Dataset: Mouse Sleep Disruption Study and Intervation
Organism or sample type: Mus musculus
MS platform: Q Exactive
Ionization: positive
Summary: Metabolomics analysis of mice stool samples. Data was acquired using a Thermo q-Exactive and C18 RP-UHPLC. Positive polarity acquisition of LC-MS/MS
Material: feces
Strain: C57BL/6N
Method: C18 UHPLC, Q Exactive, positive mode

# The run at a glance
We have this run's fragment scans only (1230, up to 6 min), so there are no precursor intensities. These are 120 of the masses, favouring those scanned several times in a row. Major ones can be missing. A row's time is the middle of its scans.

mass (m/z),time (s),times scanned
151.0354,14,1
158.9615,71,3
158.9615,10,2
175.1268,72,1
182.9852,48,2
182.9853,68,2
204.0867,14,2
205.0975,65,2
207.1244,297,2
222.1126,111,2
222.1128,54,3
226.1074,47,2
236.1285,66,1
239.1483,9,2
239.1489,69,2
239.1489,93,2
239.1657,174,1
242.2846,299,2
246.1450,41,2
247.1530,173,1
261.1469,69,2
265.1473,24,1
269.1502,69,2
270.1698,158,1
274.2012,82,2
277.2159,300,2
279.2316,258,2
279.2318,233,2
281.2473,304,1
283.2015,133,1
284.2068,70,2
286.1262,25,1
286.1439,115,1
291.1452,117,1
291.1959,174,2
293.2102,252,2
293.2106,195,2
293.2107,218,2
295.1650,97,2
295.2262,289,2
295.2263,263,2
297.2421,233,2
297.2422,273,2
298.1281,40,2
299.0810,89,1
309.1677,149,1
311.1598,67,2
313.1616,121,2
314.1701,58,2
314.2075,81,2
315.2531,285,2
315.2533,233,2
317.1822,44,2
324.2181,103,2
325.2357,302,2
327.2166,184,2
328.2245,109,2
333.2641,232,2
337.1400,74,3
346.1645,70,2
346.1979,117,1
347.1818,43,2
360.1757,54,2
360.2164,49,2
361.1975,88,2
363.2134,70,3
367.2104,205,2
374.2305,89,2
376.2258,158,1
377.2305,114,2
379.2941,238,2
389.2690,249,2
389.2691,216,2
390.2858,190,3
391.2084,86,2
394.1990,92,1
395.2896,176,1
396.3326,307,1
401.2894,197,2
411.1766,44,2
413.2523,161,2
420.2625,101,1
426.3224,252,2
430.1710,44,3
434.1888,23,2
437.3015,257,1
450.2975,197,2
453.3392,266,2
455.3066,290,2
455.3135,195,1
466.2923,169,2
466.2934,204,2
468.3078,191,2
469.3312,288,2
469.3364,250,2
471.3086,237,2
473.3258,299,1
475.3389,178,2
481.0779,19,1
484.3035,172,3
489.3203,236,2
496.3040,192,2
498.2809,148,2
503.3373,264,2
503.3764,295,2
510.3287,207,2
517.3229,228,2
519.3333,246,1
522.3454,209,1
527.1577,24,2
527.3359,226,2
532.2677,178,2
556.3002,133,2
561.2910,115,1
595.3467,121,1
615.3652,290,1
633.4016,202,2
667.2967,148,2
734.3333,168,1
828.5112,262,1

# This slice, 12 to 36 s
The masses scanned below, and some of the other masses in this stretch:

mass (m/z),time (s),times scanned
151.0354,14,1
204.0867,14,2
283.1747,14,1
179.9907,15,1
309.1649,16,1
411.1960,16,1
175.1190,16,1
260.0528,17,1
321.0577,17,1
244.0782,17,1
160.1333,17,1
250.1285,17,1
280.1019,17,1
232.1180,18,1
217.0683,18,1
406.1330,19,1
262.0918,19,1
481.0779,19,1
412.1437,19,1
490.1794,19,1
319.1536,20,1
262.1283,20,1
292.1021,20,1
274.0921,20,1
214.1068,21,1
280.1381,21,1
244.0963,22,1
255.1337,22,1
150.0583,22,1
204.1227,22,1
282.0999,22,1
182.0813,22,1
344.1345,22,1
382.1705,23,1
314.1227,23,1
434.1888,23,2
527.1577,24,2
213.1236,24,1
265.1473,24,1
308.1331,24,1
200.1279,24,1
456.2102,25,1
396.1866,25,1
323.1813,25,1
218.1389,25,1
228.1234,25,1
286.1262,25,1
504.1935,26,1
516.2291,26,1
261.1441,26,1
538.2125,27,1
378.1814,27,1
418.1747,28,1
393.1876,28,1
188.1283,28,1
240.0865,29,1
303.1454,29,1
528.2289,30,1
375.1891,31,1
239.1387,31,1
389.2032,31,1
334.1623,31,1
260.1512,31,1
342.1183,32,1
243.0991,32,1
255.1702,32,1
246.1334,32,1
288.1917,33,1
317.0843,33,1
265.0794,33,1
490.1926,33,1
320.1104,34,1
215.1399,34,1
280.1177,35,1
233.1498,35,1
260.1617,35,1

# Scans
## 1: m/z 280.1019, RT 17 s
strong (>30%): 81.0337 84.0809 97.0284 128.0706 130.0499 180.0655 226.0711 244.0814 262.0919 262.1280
C10H18NO8+; most likely C10H17NO8 as [M+H]+. No structure assigned. This scan alone may not settle the call.
Peaks:
- 262.0919 = C10H16NO7+
- 244.0814 = C10H14NO6+
- 226.0711 = C10H12NO5+
- 180.0655 = C9H10NO3+
- 130.0499 = C5H8NO3+
- 128.0706 = C6H10NO2+
- 97.0284 = C5H5O2+
- 84.0809 = C5H10N+
- 81.0337 = C5H5O+
Chance of each structure for C10H17NO8 [M+H]+:
- O=C(O)CCC(NCC1(O)OCC(O)C1O)C(=O)O (in silico) 0.05
- O=C(O)CCC(NCC(=O)C(O)C(O)CO)C(=O)O (in silico) 0.03
- NC(CCC(=O)O)C(=O)OCC1OC(O)C(O)C1O 0.03
- other 0.89

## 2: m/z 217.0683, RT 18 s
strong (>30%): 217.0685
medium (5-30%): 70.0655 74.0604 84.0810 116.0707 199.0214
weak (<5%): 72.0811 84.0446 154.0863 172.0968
By mass alone: 84.0446 C4H6NO+, 74.0604 C3H8NO+, 70.0655 C4H8N+. Commonly read as 84.0446 (glutamate or glutamine fragment), 70.0655 (proline immonium), though other structures fit.

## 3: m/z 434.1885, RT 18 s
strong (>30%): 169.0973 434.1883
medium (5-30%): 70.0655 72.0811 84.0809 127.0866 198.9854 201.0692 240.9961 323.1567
C17H32N5O4S2+; most likely C17H31N5O4S2 as [M+H]+. No structure assigned. This scan alone may not settle the call.
Peaks:
- 434.1883 = C17H32N5O4S2+ precursor
- 323.1567 = C12H27N4O2S2+
- 169.0973 = C8H13N2O2+
- 127.0866 = C6H11N2O+
- 84.0809 = C5H10N+
- 72.0811 = C4H10N+
- 70.0655 = C4H8N+

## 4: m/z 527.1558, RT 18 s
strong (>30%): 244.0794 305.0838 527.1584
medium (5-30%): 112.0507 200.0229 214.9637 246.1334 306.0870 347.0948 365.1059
Mass differences fit C6H12O6 to 347.0948.

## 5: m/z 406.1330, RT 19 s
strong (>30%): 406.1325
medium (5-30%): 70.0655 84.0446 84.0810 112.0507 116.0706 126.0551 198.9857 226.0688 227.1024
[M+Na]+ of C14H25NO11; probably Gal.beta.1-4GlcNAc, CC(=O)NC1C(O)OC(CO)C(OC2OC(CO)C(O)C(O)C2O)C1O or a near isomer. Class: Organooxygen compounds.
Peaks:
- 406.1325 = C14H25NNaO11+ precursor
- 226.0688 = C8H13NNaO5+
- 198.9857 = C5H4NaO7+
- 126.0551 = C6H8NO2+
- 116.0706 = C5H10NO2+
- 84.0810 = C5H10N+
- 84.0446 = C4H6NO+
- 70.0655 = C4H8N+

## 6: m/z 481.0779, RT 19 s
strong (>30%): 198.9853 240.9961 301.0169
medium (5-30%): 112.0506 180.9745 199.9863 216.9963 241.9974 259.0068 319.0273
Mass differences fit C6H10O5 to 319.0273.

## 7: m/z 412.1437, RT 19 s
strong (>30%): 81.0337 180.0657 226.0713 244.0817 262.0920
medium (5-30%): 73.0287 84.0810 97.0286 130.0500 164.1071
By mass alone: 130.0500 C5H8NO3+, 84.0810 C5H10N+, 73.0287 C3H5O2+. Commonly read as 84.0810 (lysine or pipecolate immonium), though other structures fit. Ranked ion formulas (unconfirmed): C19H26NO7S+, score 0.19.

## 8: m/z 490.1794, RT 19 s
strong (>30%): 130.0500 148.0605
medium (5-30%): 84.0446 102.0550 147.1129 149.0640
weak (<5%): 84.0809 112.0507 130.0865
Likely magnesium adduct ion: MgC17H30N4O11+.

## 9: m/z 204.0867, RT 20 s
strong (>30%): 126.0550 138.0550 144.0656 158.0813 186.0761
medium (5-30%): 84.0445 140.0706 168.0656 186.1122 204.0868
[M+H-H2O]+ of C8H15NO6; probably N-acetylglucosamine, CC(=O)NC1C(O)OC(CO)C(O)C1O or a near isomer. Class: Organooxygen compounds. This scan alone may not settle the call.
Peaks:
- 204.0868 = C8H14NO5+ precursor
- 186.0761 = C8H12NO4+
- 168.0656 = C8H10NO3+
- 158.0813 = C7H12NO3+
- 144.0656 = C6H10NO3+
- 140.0706 = C7H10NO2+
- 138.0550 = C7H8NO2+
- 126.0550 = C6H8NO2+
- 84.0445 = C4H6NO+
Chance of each structure for C8H15NO6 [M+H-H2O]+:
- N-acetylglucosamine, CC(=O)NC1C(O)OC(CO)C(O)C1O 0.40
- N-Acetyl-D-Mannosamine, CC(=O)NC(C=O)C(O)C(O)C(O)CO 0.05
- CC(=O)NC1C(O)C(O)OC(CO)C1O 0.03
- other 0.52

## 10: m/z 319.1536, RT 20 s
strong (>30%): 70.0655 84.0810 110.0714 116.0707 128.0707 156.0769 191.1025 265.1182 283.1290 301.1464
By mass alone: 116.0707 C5H10NO2+, 84.0810 C5H10N+, 70.0655 C4H8N+. Commonly read as 84.0810 (lysine or pipecolate immonium), 70.0655 (proline immonium), though other structures fit.

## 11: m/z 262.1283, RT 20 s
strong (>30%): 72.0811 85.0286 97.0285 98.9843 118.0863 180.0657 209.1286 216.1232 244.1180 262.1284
Composition C11H20NO6+; not identified further. Class: Carboxylic acids and derivatives. This scan alone may not settle the call.
Peaks:
- 262.1284 = C11H20NO6+ precursor
- 244.1180 = C11H18NO5+
- 216.1232 = C10H18NO4+
- 180.0657 = C9H10NO3+
- 118.0863 = C5H12NO2+
- 97.0285 = C5H5O2+
- 85.0286 = C4H5O2+
- 72.0811 = C4H10N+

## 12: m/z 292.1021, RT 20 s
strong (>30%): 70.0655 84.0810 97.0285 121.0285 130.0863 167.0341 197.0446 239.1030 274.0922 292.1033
Best ion formula, uncertain: C11H18NO8+. Another ion of the same compound would help confirm this.
Peaks:
- 292.1033 = C11H18NO8+ precursor
- 274.0922 = C11H16NO7+
- 197.0446 = C9H9O5+
- 167.0341 = C8H7O4+
- 130.0863 = C6H12NO2+
- 121.0285 = C7H5O2+
- 97.0285 = C5H5O2+
- 84.0810 = C5H10N+
- 70.0655 = C4H8N+

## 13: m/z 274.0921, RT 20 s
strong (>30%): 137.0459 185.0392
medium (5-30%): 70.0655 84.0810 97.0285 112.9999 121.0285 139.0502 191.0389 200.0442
Best ion formula, uncertain: C11H16NO7+. This scan alone may not settle the call.

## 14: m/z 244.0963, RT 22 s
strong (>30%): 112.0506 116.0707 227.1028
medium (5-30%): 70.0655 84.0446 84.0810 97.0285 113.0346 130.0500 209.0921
By mass alone: 130.0500 C5H8NO3+, 116.0707 C5H10NO2+, 84.0810 C5H10N+, 84.0446 C4H6NO+, 70.0655 C4H8N+. Commonly read as 84.0446 (glutamate or glutamine fragment), 70.0655 (proline immonium), though other structures fit.

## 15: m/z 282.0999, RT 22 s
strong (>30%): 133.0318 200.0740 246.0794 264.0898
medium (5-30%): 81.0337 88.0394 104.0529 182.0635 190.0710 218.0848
C10H20NO6S+; most likely C10H19NO6S as [M+H]+. No structure assigned.
Peaks:
- 264.0898 = C10H18NO5S+
- 246.0794 = C10H16NO4S+
- 218.0848 = C9H16NO3S+
- 200.0740 = C9H14NO2S+
- 190.0710 = C7H12NO5+
- 182.0635 = C9H12NOS+
- 133.0318 = C5H9O2S+
- 104.0529 = C4H10NS+
- 88.0394 = C3H6NO2+
- 81.0337 = C5H5O+
Chance of each structure for C10H19NO6S [M+H]+:
- CSCCC(NCC(=O)C(O)C(O)CO)C(=O)O 0.12
- other 0.88

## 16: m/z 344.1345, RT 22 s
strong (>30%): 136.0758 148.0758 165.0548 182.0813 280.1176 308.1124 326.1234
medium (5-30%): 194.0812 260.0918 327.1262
[M+H]+ of C15H21NO8; probably N-Fructosyl tyrosine, O=C(O)C(Cc1ccc(O)cc1)NCC1(O)OC(CO)C(O)C1O or a near isomer. Class: Carboxylic acids and derivatives.
Peaks:
- 326.1234 = C15H20NO7+
- 308.1124 = C15H18NO6+
- 280.1176 = C14H18NO5+
- 260.0918 = C14H14NO4+
- 194.0812 = C10H12NO3+
- 182.0813 = C9H12NO3+
- 165.0548 = C9H9O3+
- 148.0758 = C9H10NO+
- 136.0758 = C8H10NO+
Chance of each structure for C15H21NO8 [M+H]+:
- N-Fructosyl tyrosine, O=C(O)C(Cc1ccc(O)cc1)NCC1(O)OC(CO)C(O)C1O 0.27
- N-(1-deoxy-fructopyranos-1-yl)-tyrosine betaine, O=C(O)C(Cc1ccc(O)cc1)NCC1(O)OCC(O)C(O)C1O 0.15
- O=C(O)C(Cc1ccc(O)cc1)NCC(=O)C(O)C(O)C(O)CO 0.03
- other 0.55

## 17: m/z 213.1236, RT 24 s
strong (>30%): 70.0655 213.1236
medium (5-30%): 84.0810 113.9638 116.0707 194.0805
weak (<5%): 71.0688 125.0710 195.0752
[M+H]+ of C10H16N2O3; probably Pro-Pro, O=C(O)C1CCCN1C(=O)C1CCCN1 or a near isomer. Class: Carboxylic acids and derivatives.
Peaks:
- 213.1236 = C10H17N2O3+ precursor
- 116.0707 = C5H10NO2+
- 84.0810 = C5H10N+
- 70.0655 = C4H8N+

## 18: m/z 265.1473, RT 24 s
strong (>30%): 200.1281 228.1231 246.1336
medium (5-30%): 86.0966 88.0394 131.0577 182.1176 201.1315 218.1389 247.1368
C11H22NO6+; most likely C11H21NO6 as [M+H]+. No structure assigned. The selected precursor is its M+1 isotope peak.

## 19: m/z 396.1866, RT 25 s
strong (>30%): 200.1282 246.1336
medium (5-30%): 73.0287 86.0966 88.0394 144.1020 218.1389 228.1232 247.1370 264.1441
C16H30NO10+; most likely C16H29NO10 as [M+H]+. No structure assigned.
Peaks:
- 264.1441 = C11H22NO6+
- 246.1336 = C11H20NO5+
- 228.1232 = C11H18NO4+
- 218.1389 = C10H20NO4+
- 200.1282 = C10H18NO3+
- 144.1020 = C7H14NO2+
- 88.0394 = C3H6NO2+
- 86.0966 = C5H12N+
- 73.0287 = C3H5O2+

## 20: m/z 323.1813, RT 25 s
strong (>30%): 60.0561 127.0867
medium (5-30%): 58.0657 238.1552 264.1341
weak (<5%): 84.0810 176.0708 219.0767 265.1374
Best ion formula, uncertain: C14H23N6O3+.
Peaks:
- 264.1341 = C13H18N3O3+
- 238.1552 = C12H20N3O2+
- 127.0867 = C6H11N2O+
- 58.0657 = C3H8N+

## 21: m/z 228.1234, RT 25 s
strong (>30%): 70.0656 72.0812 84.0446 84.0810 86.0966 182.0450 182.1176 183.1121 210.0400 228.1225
C11H18NO4+; most likely C11H17NO4 as [M+H]+. No structure assigned.
Peaks:
- 228.1225 = C11H18NO4+ precursor
- 182.1176 = C10H16NO2+
- 86.0966 = C5H12N+
- 84.0810 = C5H10N+
- 84.0446 = C4H6NO+
- 72.0812 = C4H10N+
- 70.0656 = C4H8N+
Chance of each structure for C11H17NO4 [M+H]+:
- CCC(C)C(NC(=O)C=CC(C)=O)C(=O)O (in silico) 0.06
- CC(C)C(NCc1ccc(CO)o1)C(=O)O 0.04
- other 0.90

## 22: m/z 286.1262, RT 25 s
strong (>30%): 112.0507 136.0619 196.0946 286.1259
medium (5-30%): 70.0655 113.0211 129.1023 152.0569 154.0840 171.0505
Composition C11H21NNaO6+; not identified further. Another ion of the same compound would help confirm this.
Peaks:
- 286.1259 = C11H21NNaO6+ precursor
- 196.0946 = C8H15NNaO3+
- 154.0840 = C6H13NNaO2+
- 113.0211 = C3H6NaO3+
- 70.0655 = C4H8N+

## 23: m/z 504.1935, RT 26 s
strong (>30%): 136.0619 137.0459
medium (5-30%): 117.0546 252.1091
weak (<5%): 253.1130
Composition C18H34NO15+; not identified further. This scan alone may not settle the call.

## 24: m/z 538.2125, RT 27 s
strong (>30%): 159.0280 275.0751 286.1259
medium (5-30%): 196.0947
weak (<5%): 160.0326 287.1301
Ranked ion formulas (unconfirmed): C20H37NNaO14+, score 0.09.

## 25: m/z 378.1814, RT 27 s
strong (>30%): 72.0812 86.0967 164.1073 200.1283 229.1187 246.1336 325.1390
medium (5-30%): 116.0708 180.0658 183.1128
By mass alone: 116.0708 C5H10NO2+, 86.0967 C5H12N+, 72.0812 C4H10N+. Commonly read as 86.0967 (leucine or isoleucine immonium), though other structures fit.

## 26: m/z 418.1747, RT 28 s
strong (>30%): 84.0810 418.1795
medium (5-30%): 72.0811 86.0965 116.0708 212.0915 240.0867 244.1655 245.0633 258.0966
By mass alone: 116.0708 C5H10NO2+, 86.0965 C5H12N+, 84.0810 C5H10N+, 72.0811 C4H10N+. Commonly read as 86.0965 (leucine or isoleucine immonium), 84.0810 (lysine or pipecolate immonium), though other structures fit.

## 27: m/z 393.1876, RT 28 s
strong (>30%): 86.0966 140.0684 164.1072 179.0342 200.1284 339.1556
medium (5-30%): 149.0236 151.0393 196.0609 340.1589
Best ion formula, uncertain: C16H29N2O9+.
Peaks:
- 339.1556 = C16H23N2O6+
- 200.1284 = C10H18NO3+
- 196.0609 = C9H10NO4+
- 179.0342 = C9H7O4+
- 164.1072 = C10H14NO+
- 151.0393 = C8H7O3+
- 149.0236 = C8H5O3+
- 86.0966 = C5H12N+
Chance of each structure for C16H28N2O9 [M+H]+:
- CCCCC(=O)NCC(O)C(O)C1OC(O)(C(=O)O)CC(O)C1NC(C)=O 0.19
- CCC(C)C(=O)NCC(O)C(O)C1OC(O)(C(=O)O)CC(O)C1NC(C)=O 0.05
- other 0.76

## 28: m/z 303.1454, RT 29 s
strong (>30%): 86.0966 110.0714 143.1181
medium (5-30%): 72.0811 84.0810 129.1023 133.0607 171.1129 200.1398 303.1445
Tentatively Histidinyl-Phenylalanine, NC(Cc1cnc[nH]1)C(=O)NC(Cc1ccccc1)C(=O)O or a related isomer (C15H18N4O3, [M+H]+). Class: Carboxylic acids and derivatives.
Peaks:
- 303.1445 = C15H19N4O3+ precursor
- 171.1129 = C8H15N2O2+
- 143.1181 = C7H15N2O+
- 133.0607 = C4H9N2O3+
- 129.1023 = C6H13N2O+
- 110.0714 = C5H8N3+
- 86.0966 = C5H12N+
- 84.0810 = C5H10N+
- 72.0811 = C4H10N+
Chance of each structure for C15H18N4O3 [M+H]+:
- Histidinyl-Phenylalanine, NC(Cc1cnc[nH]1)C(=O)NC(Cc1ccccc1)C(=O)O 0.14
- Phe-his, NC(Cc1ccccc1)C(=O)NC(Cc1cnc[nH]1)C(=O)O 0.06
- other 0.80

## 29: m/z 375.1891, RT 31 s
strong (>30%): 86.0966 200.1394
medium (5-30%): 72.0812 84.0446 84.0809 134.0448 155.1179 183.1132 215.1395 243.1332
Tentatively Leu-Asp-Gln, CC(C)CC(N)C(=O)NC(CC(=O)O)C(=O)NC(CCC(N)=O)C(=O)O or a related isomer (C15H26N4O7, [M+H]+).
Peaks:
- 243.1332 = C11H19N2O4+
- 215.1395 = C10H19N2O3+
- 200.1394 = C9H18N3O2+
- 183.1132 = C9H15N2O2+
- 155.1179 = C8H15N2O+
- 134.0448 = C4H8NO4+
- 86.0966 = C5H12N+
- 84.0809 = C5H10N+
- 84.0446 = C4H6NO+
- 72.0812 = C4H10N+

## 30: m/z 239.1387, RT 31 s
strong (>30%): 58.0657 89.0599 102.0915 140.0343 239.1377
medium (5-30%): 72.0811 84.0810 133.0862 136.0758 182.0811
Best ion formula, uncertain: C12H19N2O3+. This scan alone may not settle the call.
Peaks:
- 239.1377 = C12H19N2O3+ precursor
- 182.0811 = C9H12NO3+
- 140.0343 = C6H6NO3+
- 136.0758 = C8H10NO+
- 102.0915 = C5H12NO+
- 84.0810 = C5H10N+
- 72.0811 = C4H10N+
- 58.0657 = C3H8N+

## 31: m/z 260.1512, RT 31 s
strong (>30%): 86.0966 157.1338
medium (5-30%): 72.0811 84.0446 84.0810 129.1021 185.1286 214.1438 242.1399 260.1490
Best ion formula, uncertain: C12H22NO5+. This scan alone may not settle the call.
Peaks:
- 260.1490 = C12H22NO5+ precursor
- 242.1399 = C12H20NO4+
- 214.1438 = C11H20NO3+
- 86.0966 = C5H12N+
- 84.0810 = C5H10N+
- 84.0446 = C4H6NO+
- 72.0811 = C4H10N+

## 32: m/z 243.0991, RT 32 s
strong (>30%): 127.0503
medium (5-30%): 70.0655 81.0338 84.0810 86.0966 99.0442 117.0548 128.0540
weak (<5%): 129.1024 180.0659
[M+H]+ of C10H14N2O5. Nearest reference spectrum Thymidine, Cc1cn(C2CC(O)C(CO)O2)c(=O)nc1O; the fit is partial, so an isomer is as likely. Compound class: Nucleosides, nucleotides, and analogues > Pyrimidine nucleosides.
Peaks:
- 127.0503 = C5H7N2O2+
- 117.0548 = C5H9O3+
- 99.0442 = C5H7O2+
- 81.0338 = C5H5O+

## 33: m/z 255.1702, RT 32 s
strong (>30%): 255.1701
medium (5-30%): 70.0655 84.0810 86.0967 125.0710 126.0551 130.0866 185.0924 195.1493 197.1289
Best ion formula, uncertain: C13H23N2O3+. Another ion of the same compound would help confirm this.
Peaks:
- 255.1701 = C13H23N2O3+ precursor
- 197.1289 = C10H17N2O2+
- 195.1493 = C11H19N2O+
- 185.0924 = C8H13N2O3+
- 130.0866 = C6H12NO2+
- 126.0551 = C6H8NO2+
- 125.0710 = C6H9N2O+
- 86.0967 = C5H12N+
- 84.0810 = C5H10N+
- 70.0655 = C4H8N+

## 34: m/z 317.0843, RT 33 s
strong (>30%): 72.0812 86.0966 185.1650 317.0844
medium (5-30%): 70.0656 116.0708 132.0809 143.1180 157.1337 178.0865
By mass alone: 116.0708 C5H10NO2+, 86.0966 C5H12N+, 72.0812 C4H10N+, 70.0656 C4H8N+. Commonly read as 86.0966 (leucine or isoleucine immonium), though other structures fit.

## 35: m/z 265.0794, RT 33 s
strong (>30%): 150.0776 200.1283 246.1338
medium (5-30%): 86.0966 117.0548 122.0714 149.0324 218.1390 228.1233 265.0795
Appears at about the same time as scan 32, and the two masses fit one molecule, C10H14N2O5, as [M+H]+ there and [M+Na]+ here. The ion is then C10H14N2NaO5+.

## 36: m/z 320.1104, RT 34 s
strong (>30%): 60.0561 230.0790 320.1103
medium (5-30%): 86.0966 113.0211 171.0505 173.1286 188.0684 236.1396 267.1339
Best ion formula, uncertain: C14H19NNaO6+.
Peaks:
- 320.1103 = C14H19NNaO6+ precursor
- 230.0790 = C11H13NNaO3+
- 188.0684 = C9H11NNaO2+
- 113.0211 = C3H6NaO3+
- 86.0966 = C5H12N+

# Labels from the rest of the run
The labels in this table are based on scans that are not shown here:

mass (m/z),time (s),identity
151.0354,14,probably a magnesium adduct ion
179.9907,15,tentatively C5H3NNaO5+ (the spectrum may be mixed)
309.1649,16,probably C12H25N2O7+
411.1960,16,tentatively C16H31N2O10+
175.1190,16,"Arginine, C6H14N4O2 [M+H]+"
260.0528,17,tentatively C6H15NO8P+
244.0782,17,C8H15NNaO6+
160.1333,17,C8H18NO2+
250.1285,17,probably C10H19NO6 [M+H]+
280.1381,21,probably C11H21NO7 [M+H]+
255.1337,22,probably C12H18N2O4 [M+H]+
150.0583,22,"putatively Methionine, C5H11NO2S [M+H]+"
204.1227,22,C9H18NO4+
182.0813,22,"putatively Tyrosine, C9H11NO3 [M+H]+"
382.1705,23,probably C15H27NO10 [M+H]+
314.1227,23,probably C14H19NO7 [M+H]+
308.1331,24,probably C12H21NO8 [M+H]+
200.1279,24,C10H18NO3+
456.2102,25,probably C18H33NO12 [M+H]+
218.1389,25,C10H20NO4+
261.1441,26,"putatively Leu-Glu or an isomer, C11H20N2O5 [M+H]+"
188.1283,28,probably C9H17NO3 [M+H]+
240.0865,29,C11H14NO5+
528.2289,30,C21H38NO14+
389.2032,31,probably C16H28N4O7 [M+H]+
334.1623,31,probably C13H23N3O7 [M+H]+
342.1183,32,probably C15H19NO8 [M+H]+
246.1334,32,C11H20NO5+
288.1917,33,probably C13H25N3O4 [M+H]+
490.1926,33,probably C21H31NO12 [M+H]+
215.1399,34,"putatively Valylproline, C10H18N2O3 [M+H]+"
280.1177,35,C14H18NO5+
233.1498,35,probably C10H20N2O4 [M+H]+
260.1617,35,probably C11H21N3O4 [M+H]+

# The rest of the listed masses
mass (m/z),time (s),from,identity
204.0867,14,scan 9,"likely N-acetylglucosamine or an isomer, C8H15NO6 [M+H-H2O]+"
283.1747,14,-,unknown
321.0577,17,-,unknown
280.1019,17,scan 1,probably C10H17NO8 [M+H]+
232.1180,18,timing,probably [M+H-H2O]+ of the molecule that gives 250.1285 (C10H19NO6)
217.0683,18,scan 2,unknown
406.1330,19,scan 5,"likely Gal.beta.1-4GlcNAc or an isomer, C14H25NO11 [M+Na]+"
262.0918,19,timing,probably [M+H-H2O]+ of the molecule that gives 280.1019 (C10H17NO8)
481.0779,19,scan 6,unknown
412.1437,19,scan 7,unknown
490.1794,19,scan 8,probably a magnesium adduct ion
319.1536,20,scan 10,unknown
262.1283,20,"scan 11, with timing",probably [M+H-H2O]+ of the molecule that gives 280.1381 (C11H21NO7)
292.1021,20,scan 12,tentatively C11H18NO8+
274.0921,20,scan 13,tentatively C11H16NO7+
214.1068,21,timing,probably [M+H-2H2O]+ of the molecule that gives 250.1285 (C10H19NO6)
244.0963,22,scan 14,unknown
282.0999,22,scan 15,probably C10H19NO6S [M+H]+
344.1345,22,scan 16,"likely N-Fructosyl tyrosine or an isomer, C15H21NO8 [M+H]+"
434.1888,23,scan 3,probably C17H31N5O4S2 [M+H]+
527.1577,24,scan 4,unknown
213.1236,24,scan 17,"likely Pro-Pro or an isomer, C10H16N2O3 [M+H]+"
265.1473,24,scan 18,perhaps an isotope peak of C11H22NO6+
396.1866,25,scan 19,probably C16H29NO10 [M+H]+
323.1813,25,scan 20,tentatively C14H23N6O3+
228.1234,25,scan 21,probably C11H17NO4 [M+H]+
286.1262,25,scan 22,probably C11H21NNaO6+
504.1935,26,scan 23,probably C18H34NO15+
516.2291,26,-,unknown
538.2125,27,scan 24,unknown
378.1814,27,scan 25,unknown
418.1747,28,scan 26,unknown
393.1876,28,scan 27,tentatively C16H29N2O9+
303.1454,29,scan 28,"tentatively Histidinyl-Phenylalanine or an isomer, C15H18N4O3 [M+H]+"
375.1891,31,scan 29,"tentatively Leu-Asp-Gln or an isomer, C15H26N4O7 [M+H]+"
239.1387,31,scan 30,tentatively C12H19N2O3+
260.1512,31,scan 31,tentatively C12H22NO5+
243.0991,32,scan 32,"tentatively Thymidine or an isomer, C10H14N2O5 [M+H]+"
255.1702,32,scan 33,tentatively C13H23N2O3+
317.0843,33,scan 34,unknown
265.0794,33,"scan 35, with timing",probably [M+Na]+ of the molecule that gives 243.0991 (tentatively Thymidine or an isomer)
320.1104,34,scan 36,tentatively C14H19NNaO6+

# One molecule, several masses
- At 17 s, 3 masses probably come from one molecule, C10H19NO6: 250.1285 [M+H]+, 232.1180 [M+H-H2O]+ and 214.1068 [M+H-2H2O]+.
- At 17 s, 2 masses probably come from one molecule, C10H17NO8: 280.1019 [M+H]+ and 262.0918 [M+H-H2O]+.
- At 21 s, 2 masses probably come from one molecule, C11H21NO7: 280.1381 [M+H]+ and 262.1283 [M+H-H2O]+.
- At 32 s, 2 masses probably come from one molecule, tentatively Thymidine or an isomer (C10H14N2O5): 243.0991 [M+H]+ and 265.0794 [M+Na]+.